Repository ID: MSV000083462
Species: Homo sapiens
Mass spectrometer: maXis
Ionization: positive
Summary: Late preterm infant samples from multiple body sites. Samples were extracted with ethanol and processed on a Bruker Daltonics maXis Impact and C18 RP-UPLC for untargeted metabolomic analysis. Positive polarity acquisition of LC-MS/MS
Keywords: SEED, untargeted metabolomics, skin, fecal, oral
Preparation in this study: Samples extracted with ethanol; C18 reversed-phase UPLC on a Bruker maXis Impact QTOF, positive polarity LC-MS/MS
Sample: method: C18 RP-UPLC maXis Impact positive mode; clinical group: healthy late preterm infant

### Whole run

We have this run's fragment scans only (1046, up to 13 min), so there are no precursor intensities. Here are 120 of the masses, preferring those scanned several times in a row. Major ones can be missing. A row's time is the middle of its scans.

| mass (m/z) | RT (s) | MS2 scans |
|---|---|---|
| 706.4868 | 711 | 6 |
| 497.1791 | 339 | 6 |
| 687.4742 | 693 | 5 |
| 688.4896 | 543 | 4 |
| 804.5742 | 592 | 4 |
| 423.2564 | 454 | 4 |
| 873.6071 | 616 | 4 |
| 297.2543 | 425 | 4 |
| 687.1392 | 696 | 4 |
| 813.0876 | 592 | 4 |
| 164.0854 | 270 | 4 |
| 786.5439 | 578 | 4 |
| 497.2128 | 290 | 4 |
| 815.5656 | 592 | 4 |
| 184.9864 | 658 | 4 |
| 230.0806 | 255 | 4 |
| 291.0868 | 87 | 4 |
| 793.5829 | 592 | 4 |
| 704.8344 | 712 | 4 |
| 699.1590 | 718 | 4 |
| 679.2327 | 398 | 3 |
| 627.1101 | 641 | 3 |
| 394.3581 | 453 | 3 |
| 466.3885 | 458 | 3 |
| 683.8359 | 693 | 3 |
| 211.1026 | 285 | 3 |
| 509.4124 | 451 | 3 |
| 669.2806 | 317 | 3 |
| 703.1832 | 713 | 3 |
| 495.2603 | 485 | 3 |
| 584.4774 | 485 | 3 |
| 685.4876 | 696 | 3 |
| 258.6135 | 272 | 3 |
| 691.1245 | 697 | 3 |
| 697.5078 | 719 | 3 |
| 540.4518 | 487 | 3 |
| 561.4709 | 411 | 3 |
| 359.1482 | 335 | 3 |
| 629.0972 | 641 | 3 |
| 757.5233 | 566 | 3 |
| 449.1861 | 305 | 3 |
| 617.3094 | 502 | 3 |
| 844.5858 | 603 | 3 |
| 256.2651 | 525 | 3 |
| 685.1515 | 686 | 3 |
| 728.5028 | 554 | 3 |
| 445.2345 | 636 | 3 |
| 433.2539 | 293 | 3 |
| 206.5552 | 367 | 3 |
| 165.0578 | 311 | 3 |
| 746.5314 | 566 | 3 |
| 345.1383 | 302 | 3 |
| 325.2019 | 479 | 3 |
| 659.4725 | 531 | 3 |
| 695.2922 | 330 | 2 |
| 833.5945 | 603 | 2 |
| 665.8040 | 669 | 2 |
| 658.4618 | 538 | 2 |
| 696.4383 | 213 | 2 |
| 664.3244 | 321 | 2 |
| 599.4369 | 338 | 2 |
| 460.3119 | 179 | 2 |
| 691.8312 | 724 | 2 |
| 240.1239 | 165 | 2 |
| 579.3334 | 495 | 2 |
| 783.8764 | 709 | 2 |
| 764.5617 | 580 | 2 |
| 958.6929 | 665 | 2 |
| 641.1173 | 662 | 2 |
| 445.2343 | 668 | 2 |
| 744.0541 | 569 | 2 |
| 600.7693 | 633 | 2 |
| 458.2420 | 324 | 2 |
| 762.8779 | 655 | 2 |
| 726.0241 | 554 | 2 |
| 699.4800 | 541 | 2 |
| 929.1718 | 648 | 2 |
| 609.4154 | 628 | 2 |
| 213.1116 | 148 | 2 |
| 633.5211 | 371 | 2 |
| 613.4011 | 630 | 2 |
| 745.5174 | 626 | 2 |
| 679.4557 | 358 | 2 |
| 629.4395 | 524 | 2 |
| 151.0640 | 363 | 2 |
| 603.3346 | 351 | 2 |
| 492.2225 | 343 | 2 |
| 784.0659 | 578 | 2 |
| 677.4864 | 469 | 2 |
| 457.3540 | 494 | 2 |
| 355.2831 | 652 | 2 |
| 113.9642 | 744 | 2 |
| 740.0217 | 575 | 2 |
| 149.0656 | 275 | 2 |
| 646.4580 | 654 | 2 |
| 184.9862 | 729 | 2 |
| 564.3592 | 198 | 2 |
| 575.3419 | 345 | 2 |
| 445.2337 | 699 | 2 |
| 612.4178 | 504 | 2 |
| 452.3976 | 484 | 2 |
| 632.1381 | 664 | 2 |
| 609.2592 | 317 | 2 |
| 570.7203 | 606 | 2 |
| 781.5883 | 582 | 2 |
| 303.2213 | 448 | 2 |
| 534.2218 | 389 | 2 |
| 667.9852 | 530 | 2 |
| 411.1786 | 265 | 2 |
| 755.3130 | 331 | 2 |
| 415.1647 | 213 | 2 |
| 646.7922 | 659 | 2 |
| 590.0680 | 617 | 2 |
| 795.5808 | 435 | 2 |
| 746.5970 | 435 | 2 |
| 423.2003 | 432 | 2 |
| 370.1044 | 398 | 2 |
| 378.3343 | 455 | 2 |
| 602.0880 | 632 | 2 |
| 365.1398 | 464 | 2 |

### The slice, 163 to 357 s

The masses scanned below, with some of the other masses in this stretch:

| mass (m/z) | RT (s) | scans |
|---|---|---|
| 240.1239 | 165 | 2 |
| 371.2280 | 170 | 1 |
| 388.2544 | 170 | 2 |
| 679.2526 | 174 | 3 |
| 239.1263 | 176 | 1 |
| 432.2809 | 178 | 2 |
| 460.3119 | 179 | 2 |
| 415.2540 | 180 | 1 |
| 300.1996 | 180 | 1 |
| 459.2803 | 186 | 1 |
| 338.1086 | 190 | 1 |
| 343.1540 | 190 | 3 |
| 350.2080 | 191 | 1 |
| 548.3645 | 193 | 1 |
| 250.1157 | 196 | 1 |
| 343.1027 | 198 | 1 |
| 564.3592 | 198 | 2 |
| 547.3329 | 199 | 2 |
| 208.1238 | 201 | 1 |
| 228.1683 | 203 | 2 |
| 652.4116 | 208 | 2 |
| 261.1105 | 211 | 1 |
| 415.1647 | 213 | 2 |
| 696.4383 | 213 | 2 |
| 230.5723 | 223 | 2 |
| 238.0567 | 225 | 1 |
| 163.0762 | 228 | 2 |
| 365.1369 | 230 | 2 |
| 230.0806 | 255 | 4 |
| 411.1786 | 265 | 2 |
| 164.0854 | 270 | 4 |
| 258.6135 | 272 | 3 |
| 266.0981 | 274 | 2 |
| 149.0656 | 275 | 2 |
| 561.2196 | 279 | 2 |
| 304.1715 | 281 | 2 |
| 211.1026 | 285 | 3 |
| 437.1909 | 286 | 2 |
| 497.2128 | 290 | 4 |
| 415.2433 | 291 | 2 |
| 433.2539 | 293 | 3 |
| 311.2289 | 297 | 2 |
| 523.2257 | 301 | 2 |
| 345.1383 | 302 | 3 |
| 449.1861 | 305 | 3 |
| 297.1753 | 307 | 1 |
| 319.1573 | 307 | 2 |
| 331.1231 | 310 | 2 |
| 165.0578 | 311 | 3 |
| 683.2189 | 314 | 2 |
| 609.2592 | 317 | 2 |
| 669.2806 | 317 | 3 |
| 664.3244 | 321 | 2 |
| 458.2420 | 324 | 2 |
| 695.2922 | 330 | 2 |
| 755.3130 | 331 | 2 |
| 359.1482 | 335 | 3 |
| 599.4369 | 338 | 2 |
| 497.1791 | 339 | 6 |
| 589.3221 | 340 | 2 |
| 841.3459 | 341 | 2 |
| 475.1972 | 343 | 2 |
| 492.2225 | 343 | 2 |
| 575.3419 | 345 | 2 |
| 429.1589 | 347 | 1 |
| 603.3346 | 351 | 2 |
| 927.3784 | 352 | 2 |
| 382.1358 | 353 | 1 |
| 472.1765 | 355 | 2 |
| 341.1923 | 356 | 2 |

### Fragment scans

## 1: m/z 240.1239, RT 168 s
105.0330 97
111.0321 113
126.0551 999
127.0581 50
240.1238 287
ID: Ion C12H18NO4+, likely [M+H]+ of C12H17NO4; structure open.
Peaks: m/z 105.0330 C7H5O+ | m/z 111.0321 C5H5NO2+• | m/z 126.0551 C6H8NO2+ | m/z 240.1238 C12H18NO4+ precursor

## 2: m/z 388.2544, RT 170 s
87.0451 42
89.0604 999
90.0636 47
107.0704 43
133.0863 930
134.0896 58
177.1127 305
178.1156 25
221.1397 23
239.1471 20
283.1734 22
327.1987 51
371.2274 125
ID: [M+NH4]+ of C16H34O9, probably Octaethylene glycol, OCCOCCOCCOCCOCCOCCOCCOCCO. Class: Organooxygen compounds.
Peaks: m/z 87.0451 C4H7O2+ | m/z 89.0604 C4H9O2+ (piece *CCOCCO) | m/z 107.0704 C4H11O3+ (piece *OCCOCCO) | m/z 133.0863 C6H13O3+ (piece *CCOCCOCCO) | m/z 177.1127 C8H17O4+ (piece *CCOCCOCCOCCO) | m/z 371.2274 C16H35O9+
Candidates for C16H34O9 [M+NH4]+, with the chance of each: Octaethylene glycol, OCCOCCOCCOCCOCCOCCOCCOCCO (89%) | other (11%)

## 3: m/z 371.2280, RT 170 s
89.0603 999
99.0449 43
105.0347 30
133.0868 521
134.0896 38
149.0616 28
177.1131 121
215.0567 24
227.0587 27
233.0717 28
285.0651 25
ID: Elutes with scan 2, and together they fit one molecule, C16H34O9, as [M+NH4]+ there and [M+H]+ here. Octaethylene glycol, OCCOCCOCCOCCOCCOCCOCCOCCO; C16H34O9, [M+H]+. No standard was run. Class: Organooxygen compounds.
Peaks: m/z 89.0603 C4H9O2+ (piece *CCOCCO) | m/z 99.0449 C5H7O2+ | m/z 133.0868 C6H13O3+ (piece *CCOCCOCCO) | m/z 177.1131 C8H17O4+ (piece *CCOCCOCCOCCO)
Candidates for C16H34O9 [M+H]+, with the chance of each: Octaethylene glycol, OCCOCCOCCOCCOCCOCCOCCOCCO (91%) | other (9%)

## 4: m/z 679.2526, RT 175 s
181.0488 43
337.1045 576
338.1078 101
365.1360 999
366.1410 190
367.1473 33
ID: Formula candidates: C38H40NaO10+, score 0.09.

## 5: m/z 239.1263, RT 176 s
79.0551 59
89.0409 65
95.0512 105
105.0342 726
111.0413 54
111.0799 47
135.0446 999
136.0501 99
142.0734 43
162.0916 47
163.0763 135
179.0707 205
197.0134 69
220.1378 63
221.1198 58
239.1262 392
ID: Ion formula probably C13H19O4+. This scan alone may not settle the call.
Peaks: m/z 79.0551 C6H7+ | m/z 105.0342 C7H5O+ | m/z 111.0799 C7H11O+ | m/z 135.0446 C8H7O2+ | m/z 163.0763 C10H11O2+ | m/z 179.0707 C10H11O3+ | m/z 239.1262 C13H19O4+ precursor

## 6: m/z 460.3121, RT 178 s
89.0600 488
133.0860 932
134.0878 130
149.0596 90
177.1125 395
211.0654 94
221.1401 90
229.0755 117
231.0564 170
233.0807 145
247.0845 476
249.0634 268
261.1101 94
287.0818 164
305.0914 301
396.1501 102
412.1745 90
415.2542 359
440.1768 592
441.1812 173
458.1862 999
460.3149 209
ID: Ion formula probably C20H46NO10+. This scan alone may not settle the call.

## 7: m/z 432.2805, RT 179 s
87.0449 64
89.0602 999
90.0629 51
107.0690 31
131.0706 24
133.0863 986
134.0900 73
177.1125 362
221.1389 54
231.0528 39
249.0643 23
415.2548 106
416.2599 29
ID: [M+NH4]+ of C18H38O10, probably Nonaethylene glycol, OCCOCCOCCOCCOCCOCCOCCOCCOCCO. Class: Organooxygen compounds.
Peaks: m/z 87.0449 C4H7O2+ | m/z 89.0602 C4H9O2+ (piece *CCOCCO) | m/z 133.0863 C6H13O3+ (piece *CCOCCOCCO) | m/z 177.1125 C8H17O4+ (piece *CCOCCOCCOCCO) | m/z 221.1389 C10H21O5+ (piece *CCOCCOCCOCCOCCO) | m/z 415.2548 C18H39O10+
Candidates for C18H38O10 [M+NH4]+, with the chance of each: Nonaethylene glycol, OCCOCCOCCOCCOCCOCCOCCOCCOCCO (87%) | other (13%)

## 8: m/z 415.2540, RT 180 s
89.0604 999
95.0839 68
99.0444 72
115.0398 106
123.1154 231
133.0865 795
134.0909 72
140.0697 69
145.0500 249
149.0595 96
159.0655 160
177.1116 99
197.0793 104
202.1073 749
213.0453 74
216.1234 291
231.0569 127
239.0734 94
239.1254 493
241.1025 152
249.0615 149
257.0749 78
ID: Elutes with scan 7, and together they fit one molecule, C18H38O10, as [M+NH4]+ there and [M+H]+ here. [M+H]+ of C18H38O10; best candidate, uncertain: Nonaethylene glycol, OCCOCCOCCOCCOCCOCCOCCOCCOCCO.
Peaks: m/z 89.0604 C4H9O2+ | m/z 99.0444 C5H7O2+ | m/z 115.0398 C5H7O3+ | m/z 133.0865 C6H13O3+ | m/z 145.0500 C6H9O4+ | m/z 149.0595 C9H9O2+ | m/z 159.0655 C7H11O4+ | m/z 177.1116 C8H17O4+
Candidates for C18H38O10 [M+H]+, with the chance of each: Nonaethylene glycol, OCCOCCOCCOCCOCCOCCOCCOCCOCCO (67%) | other (33%)

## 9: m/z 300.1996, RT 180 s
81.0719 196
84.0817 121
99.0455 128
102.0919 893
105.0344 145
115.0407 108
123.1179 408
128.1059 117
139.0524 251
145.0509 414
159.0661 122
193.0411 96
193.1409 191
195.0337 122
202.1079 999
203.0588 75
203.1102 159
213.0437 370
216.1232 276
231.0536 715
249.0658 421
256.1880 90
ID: Fragments with one fitting formula: 123.1179 C9H15+, 99.0455 C5H7O2+, 84.0817 C5H10N+.

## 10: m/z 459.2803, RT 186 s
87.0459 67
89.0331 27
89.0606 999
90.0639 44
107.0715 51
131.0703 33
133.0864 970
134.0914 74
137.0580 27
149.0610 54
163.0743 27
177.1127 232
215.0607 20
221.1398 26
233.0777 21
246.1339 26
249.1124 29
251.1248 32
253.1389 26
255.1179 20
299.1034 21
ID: [M+H]+ of C20H42O11, probably decaethylene glycol, OCCOCCOCCOCCOCCOCCOCCOCCOCCOCCO. Class: Organooxygen compounds.
Peaks: m/z 89.0606 C4H9O2+ (piece *CCOCCO) | m/z 107.0715 C4H11O3+ (piece *OCCOCCO) | m/z 133.0864 C6H13O3+ (piece *CCOCCOCCO) | m/z 149.0610 C9H9O2+ | m/z 177.1127 C8H17O4+ (piece *CCOCCOCCOCCO)
Candidates for C20H42O11 [M+H]+, with the chance of each: decaethylene glycol, OCCOCCOCCOCCOCCOCCOCCOCCOCCOCCO (90%) | other (10%)

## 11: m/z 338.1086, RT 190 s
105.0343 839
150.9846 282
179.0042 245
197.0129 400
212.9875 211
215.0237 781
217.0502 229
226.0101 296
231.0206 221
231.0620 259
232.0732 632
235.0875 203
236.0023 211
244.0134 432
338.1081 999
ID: Ion formula probably C18H18NaO5+. The selected precursor is its M+1 isotope peak.

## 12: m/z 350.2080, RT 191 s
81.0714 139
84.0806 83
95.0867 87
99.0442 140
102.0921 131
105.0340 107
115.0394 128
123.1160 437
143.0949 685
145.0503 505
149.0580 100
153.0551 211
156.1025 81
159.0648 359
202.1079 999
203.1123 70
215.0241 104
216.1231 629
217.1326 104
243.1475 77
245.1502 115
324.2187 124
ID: [M+H]+ of C18H27N3O4; a weak lead is Ile-Ala-Phe, CCC(C)C(N)C(=O)NC(C)C(=O)NC(Cc1ccccc1)C(=O)O or something close to it. Class: Polypeptides. This scan alone may not settle the call.
Peaks: m/z 84.0806 C5H10N+ | m/z 95.0867 C7H11+ | m/z 99.0442 C5H7O2+ | m/z 102.0921 C5H12NO+ | m/z 105.0340 C7H5O+ | m/z 115.0394 C5H7O3+ | m/z 145.0503 C6H9O4+ | m/z 149.0580 C7H7N3O+• | m/z 153.0551 C8H9O3+ | m/z 156.1025 C8H14NO2+ | m/z 202.1079 C9H16NO4+ | m/z 216.1231 C10H18NO4+ | m/z 245.1502 C11H21N2O4+

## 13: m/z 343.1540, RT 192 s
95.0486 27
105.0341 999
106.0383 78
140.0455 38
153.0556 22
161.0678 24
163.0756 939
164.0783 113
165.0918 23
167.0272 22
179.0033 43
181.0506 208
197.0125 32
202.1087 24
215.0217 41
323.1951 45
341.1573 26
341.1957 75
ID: [M+H]+ of C20H22O5; best candidate, uncertain: Di(propylene glycol) dibenzoate, CC(COCC(C)OC(=O)c1ccccc1)OC(=O)c1ccccc1. Class: Benzene and substituted derivatives.
Peaks: m/z 105.0341 C7H5O+ | m/z 163.0756 C10H11O2+ | m/z 181.0506 C9H9O4+
Candidates for C20H22O5 [M+H]+, with the chance of each: Di(propylene glycol) dibenzoate, CC(COCC(C)OC(=O)c1ccccc1)OC(=O)c1ccccc1 (59%) | 2-(2-benzoyloxypropoxy)propyl benzoate, CC(COC(=O)c1ccccc1)OCC(C)OC(=O)c1ccccc1 (11%) | 3-(3-benzoyloxypropoxy)propyl benzoate, O=C(OCCCOCCCOC(=O)c1ccccc1)c1ccccc1 (10%) | 2-(1-benzoyloxypropan-2-yloxy)propyl benzoate, CC(COC(=O)c1ccccc1)OC(C)COC(=O)c1ccccc1 (9%) | other (11%)

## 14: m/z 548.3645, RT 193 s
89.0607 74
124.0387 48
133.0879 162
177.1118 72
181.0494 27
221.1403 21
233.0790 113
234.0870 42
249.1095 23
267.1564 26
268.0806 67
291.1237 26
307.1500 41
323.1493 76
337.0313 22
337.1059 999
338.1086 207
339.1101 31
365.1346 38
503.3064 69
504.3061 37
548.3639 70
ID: Ion formula probably C24H54NO12+. This scan alone may not settle the call. Some main peaks are unassigned, so the spectrum may be mixed.

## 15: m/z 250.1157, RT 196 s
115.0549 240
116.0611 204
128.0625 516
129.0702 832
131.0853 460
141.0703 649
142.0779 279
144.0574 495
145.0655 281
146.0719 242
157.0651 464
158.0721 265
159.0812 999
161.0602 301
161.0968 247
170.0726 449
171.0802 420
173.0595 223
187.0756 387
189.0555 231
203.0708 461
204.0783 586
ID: The ion is C14H17O4+. The selected precursor is its M+1 isotope peak.

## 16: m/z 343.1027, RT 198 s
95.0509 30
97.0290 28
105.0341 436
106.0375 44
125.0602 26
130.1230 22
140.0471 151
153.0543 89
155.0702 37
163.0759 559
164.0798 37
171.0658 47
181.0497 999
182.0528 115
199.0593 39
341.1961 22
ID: [M+H-H2O]+ of C15H20O10; a weak lead is COc1cc(C(=O)OCC2OC(O)C(O)C(O)C2O)cc(OC)c1O or something close to it. Class: Tannins.
Peaks: m/z 105.0341 C7H5O+ | m/z 140.0471 C7H8O3+• | m/z 153.0543 C8H9O3+ | m/z 163.0759 C10H11O2+ | m/z 171.0658 C8H11O4+ | m/z 181.0497 C9H9O4+

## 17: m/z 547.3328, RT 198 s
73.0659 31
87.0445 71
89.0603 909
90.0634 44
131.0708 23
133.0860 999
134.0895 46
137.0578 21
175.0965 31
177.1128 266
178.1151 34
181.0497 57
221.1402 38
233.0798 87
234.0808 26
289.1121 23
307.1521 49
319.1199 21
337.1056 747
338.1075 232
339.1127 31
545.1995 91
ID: [M+H]+ of C24H50O13, probably dodecaethylene glycol, OCCOCCOCCOCCOCCOCCOCCOCCOCCOCCOCCOCCO. Class: Organooxygen compounds.
Peaks: m/z 87.0445 C4H7O2+ | m/z 89.0603 C4H9O2+ (piece *CCOCCO) | m/z 133.0860 C6H13O3+ (piece *CCOCCOCCO) | m/z 177.1128 C8H17O4+ (piece *CCOCCOCCOCCO) | m/z 181.0497 C9H9O4+
Candidates for C24H50O13 [M+H]+, with the chance of each: dodecaethylene glycol, OCCOCCOCCOCCOCCOCCOCCOCCOCCOCCOCCOCCO (77%) | other (23%)

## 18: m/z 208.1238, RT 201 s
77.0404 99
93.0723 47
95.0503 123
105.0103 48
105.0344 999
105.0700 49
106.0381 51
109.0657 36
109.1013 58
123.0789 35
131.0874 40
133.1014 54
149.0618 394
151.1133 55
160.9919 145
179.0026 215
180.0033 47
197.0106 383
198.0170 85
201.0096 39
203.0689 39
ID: Fragments with one fitting formula: 151.1133 C10H15O+, 133.1014 C10H13+.

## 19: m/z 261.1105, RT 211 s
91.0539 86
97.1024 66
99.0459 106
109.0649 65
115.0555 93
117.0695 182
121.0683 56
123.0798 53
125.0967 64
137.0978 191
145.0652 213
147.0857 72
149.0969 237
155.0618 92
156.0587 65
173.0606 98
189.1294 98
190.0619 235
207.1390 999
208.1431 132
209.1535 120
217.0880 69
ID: Ion formula probably C15H17O4+. This scan alone may not settle the call. Some main peaks are unassigned, so the spectrum may be mixed.

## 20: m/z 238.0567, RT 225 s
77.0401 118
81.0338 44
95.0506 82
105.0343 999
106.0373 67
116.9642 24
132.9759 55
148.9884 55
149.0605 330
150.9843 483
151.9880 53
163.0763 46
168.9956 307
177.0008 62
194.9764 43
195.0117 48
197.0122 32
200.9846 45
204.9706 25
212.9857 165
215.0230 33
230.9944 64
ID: Probably not a sample metabolite as such: iron adduct ion, FeC7H20NO2S+.

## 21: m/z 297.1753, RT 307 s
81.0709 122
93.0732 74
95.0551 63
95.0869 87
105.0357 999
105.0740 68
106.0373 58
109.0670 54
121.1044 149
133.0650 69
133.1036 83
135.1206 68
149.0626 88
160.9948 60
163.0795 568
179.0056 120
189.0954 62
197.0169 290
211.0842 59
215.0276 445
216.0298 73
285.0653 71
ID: Fragments with one fitting formula: 95.0869 C7H11+, 81.0709 C6H9+.

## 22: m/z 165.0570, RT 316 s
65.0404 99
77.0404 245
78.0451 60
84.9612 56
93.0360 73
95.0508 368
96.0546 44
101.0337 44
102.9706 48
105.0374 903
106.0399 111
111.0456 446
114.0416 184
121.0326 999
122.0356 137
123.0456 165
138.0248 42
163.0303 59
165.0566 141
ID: Precursor loses C2H2O to 123.0456. Fragments with one fitting formula: 123.0456 C7H7O2+, 111.0456 C6H7O2+. Formula candidates: C6H13O3S+, score 0.21.

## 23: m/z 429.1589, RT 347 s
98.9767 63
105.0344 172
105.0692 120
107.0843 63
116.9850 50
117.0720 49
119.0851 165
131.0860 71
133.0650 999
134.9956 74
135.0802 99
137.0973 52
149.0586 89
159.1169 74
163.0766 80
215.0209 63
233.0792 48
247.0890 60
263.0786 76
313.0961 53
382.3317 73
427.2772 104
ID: Fragments with one fitting formula: 159.1169 C12H15+, 137.0973 C9H13O+, 131.0860 C10H11+. Formula candidates: C21H25N4O4S+, score 0.21.

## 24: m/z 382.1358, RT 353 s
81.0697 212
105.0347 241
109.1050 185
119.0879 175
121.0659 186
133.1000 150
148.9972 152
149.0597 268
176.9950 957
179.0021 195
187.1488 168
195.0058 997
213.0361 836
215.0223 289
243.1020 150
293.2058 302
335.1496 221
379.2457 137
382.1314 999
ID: Fragments with one fitting formula: 121.0659 C8H9O+, 81.0697 C6H9+.

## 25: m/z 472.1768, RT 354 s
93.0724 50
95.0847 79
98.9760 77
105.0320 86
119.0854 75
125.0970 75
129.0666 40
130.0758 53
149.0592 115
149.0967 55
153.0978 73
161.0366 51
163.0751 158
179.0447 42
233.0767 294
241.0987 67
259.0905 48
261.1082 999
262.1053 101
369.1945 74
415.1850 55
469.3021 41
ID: Fragments with one fitting formula: 125.0970 C8H13O+, 119.0854 C9H11+.

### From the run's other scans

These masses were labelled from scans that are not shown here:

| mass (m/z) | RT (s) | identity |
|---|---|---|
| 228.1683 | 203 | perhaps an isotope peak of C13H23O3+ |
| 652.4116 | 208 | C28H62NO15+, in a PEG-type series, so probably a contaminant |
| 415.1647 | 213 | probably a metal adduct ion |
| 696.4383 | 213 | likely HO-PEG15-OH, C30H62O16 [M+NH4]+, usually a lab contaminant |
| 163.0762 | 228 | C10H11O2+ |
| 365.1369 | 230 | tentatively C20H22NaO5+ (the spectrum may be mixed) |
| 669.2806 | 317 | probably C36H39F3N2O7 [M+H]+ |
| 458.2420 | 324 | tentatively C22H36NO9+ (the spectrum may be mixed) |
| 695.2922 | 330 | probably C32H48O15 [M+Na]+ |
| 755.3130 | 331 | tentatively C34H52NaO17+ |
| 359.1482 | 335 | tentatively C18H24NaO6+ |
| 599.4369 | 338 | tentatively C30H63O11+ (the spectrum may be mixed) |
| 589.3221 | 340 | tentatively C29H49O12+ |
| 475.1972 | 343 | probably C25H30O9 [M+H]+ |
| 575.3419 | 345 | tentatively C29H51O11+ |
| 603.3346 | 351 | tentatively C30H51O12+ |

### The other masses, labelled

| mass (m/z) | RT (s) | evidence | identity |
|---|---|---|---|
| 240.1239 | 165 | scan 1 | probably C12H17NO4 [M+H]+ |
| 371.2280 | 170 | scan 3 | Octaethylene glycol, C16H34O9 [M+H]+, usually a lab contaminant |
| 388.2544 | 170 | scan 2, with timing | probably [M+NH4]+ of the molecule that gives 371.2280 (Octaethylene glycol), usually a lab contaminant |
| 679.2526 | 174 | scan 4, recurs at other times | unlabelled (perhaps background, or a peak's tail) |
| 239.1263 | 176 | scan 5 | tentatively C13H19O4+ |
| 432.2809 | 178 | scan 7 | likely Nonaethylene glycol, C18H38O10 [M+NH4]+, usually a lab contaminant |
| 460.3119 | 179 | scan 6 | tentatively C20H46NO10+ |
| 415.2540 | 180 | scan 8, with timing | probably [M+H]+ of the molecule that gives 432.2809 (likely Nonaethylene glycol), usually a lab contaminant |
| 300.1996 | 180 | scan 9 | unlabelled |
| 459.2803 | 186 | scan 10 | likely decaethylene glycol, C20H42O11 [M+H]+, usually a lab contaminant |
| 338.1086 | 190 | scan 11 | perhaps an isotope peak of C18H18NaO5+ |
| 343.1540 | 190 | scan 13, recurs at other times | tentatively Di(propylene glycol) dibenzoate, C20H22O5 [M+H]+, usually a lab contaminant (perhaps background, or a peak's tail) |
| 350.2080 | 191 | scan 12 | tentatively Ile-Ala-Phe or an isomer, C18H27N3O4 [M+H]+ |
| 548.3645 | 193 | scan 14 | tentatively C24H54NO12+ (the spectrum may be mixed) |
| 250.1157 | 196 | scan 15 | perhaps an isotope peak of C14H17O4+ |
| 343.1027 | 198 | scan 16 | tentatively COc1cc(C(=O)OCC2OC(O)C(O)C(O)C2O)cc(OC)c1O or an isomer, C15H20O10 [M+H-H2O]+ |
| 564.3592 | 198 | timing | probably [M+NH4]+ of the molecule that gives 547.3329 (likely dodecaethylene glycol), usually a lab contaminant |
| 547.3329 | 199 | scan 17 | likely dodecaethylene glycol, C24H50O13 [M+H]+, usually a lab contaminant |
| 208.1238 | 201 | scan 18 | unlabelled |
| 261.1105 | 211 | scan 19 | tentatively C15H17O4+ (the spectrum may be mixed) |
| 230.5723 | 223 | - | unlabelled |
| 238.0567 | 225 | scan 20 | probably an iron adduct ion |
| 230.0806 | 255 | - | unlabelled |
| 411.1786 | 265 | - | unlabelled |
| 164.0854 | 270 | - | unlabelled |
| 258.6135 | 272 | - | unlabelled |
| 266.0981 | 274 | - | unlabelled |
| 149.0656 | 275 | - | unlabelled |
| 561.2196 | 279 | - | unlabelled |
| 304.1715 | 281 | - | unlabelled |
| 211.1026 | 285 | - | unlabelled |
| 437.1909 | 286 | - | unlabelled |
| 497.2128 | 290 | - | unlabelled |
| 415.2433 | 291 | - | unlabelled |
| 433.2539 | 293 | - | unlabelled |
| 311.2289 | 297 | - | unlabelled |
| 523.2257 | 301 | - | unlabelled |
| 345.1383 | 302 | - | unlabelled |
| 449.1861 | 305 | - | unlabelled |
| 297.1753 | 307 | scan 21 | unlabelled |
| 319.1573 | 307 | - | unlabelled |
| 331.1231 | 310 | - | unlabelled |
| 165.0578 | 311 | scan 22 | unlabelled |
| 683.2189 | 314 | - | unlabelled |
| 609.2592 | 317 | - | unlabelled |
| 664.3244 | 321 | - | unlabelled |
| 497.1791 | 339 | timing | probably [M+Na]+ of the molecule that gives 475.1972 (C25H30O9) |
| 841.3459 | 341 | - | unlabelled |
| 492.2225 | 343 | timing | probably [M+NH4]+ of the molecule that gives 475.1972 (C25H30O9) |
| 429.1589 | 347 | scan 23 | unlabelled |
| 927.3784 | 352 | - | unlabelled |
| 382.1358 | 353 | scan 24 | unlabelled |
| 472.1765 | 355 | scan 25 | unlabelled |
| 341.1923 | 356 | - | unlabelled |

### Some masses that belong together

- At 170 s, 2 masses probably come from one molecule, Octaethylene glycol (C16H34O9), usually a lab contaminant: 371.2280 [M+H]+ and 388.2544 [M+NH4]+.
- At 178 s, 2 masses probably come from one molecule, likely Nonaethylene glycol (C18H38O10), usually a lab contaminant: 432.2809 [M+NH4]+ and 415.2540 [M+H]+.
- At 199 s, 2 masses probably come from one molecule, likely dodecaethylene glycol (C24H50O13), usually a lab contaminant: 547.3329 [M+H]+ and 564.3592 [M+NH4]+.
- At 343 s, 3 masses probably come from one molecule, C25H30O9: 475.1972 [M+H]+, 497.1791 [M+Na]+ and 492.2225 [M+NH4]+.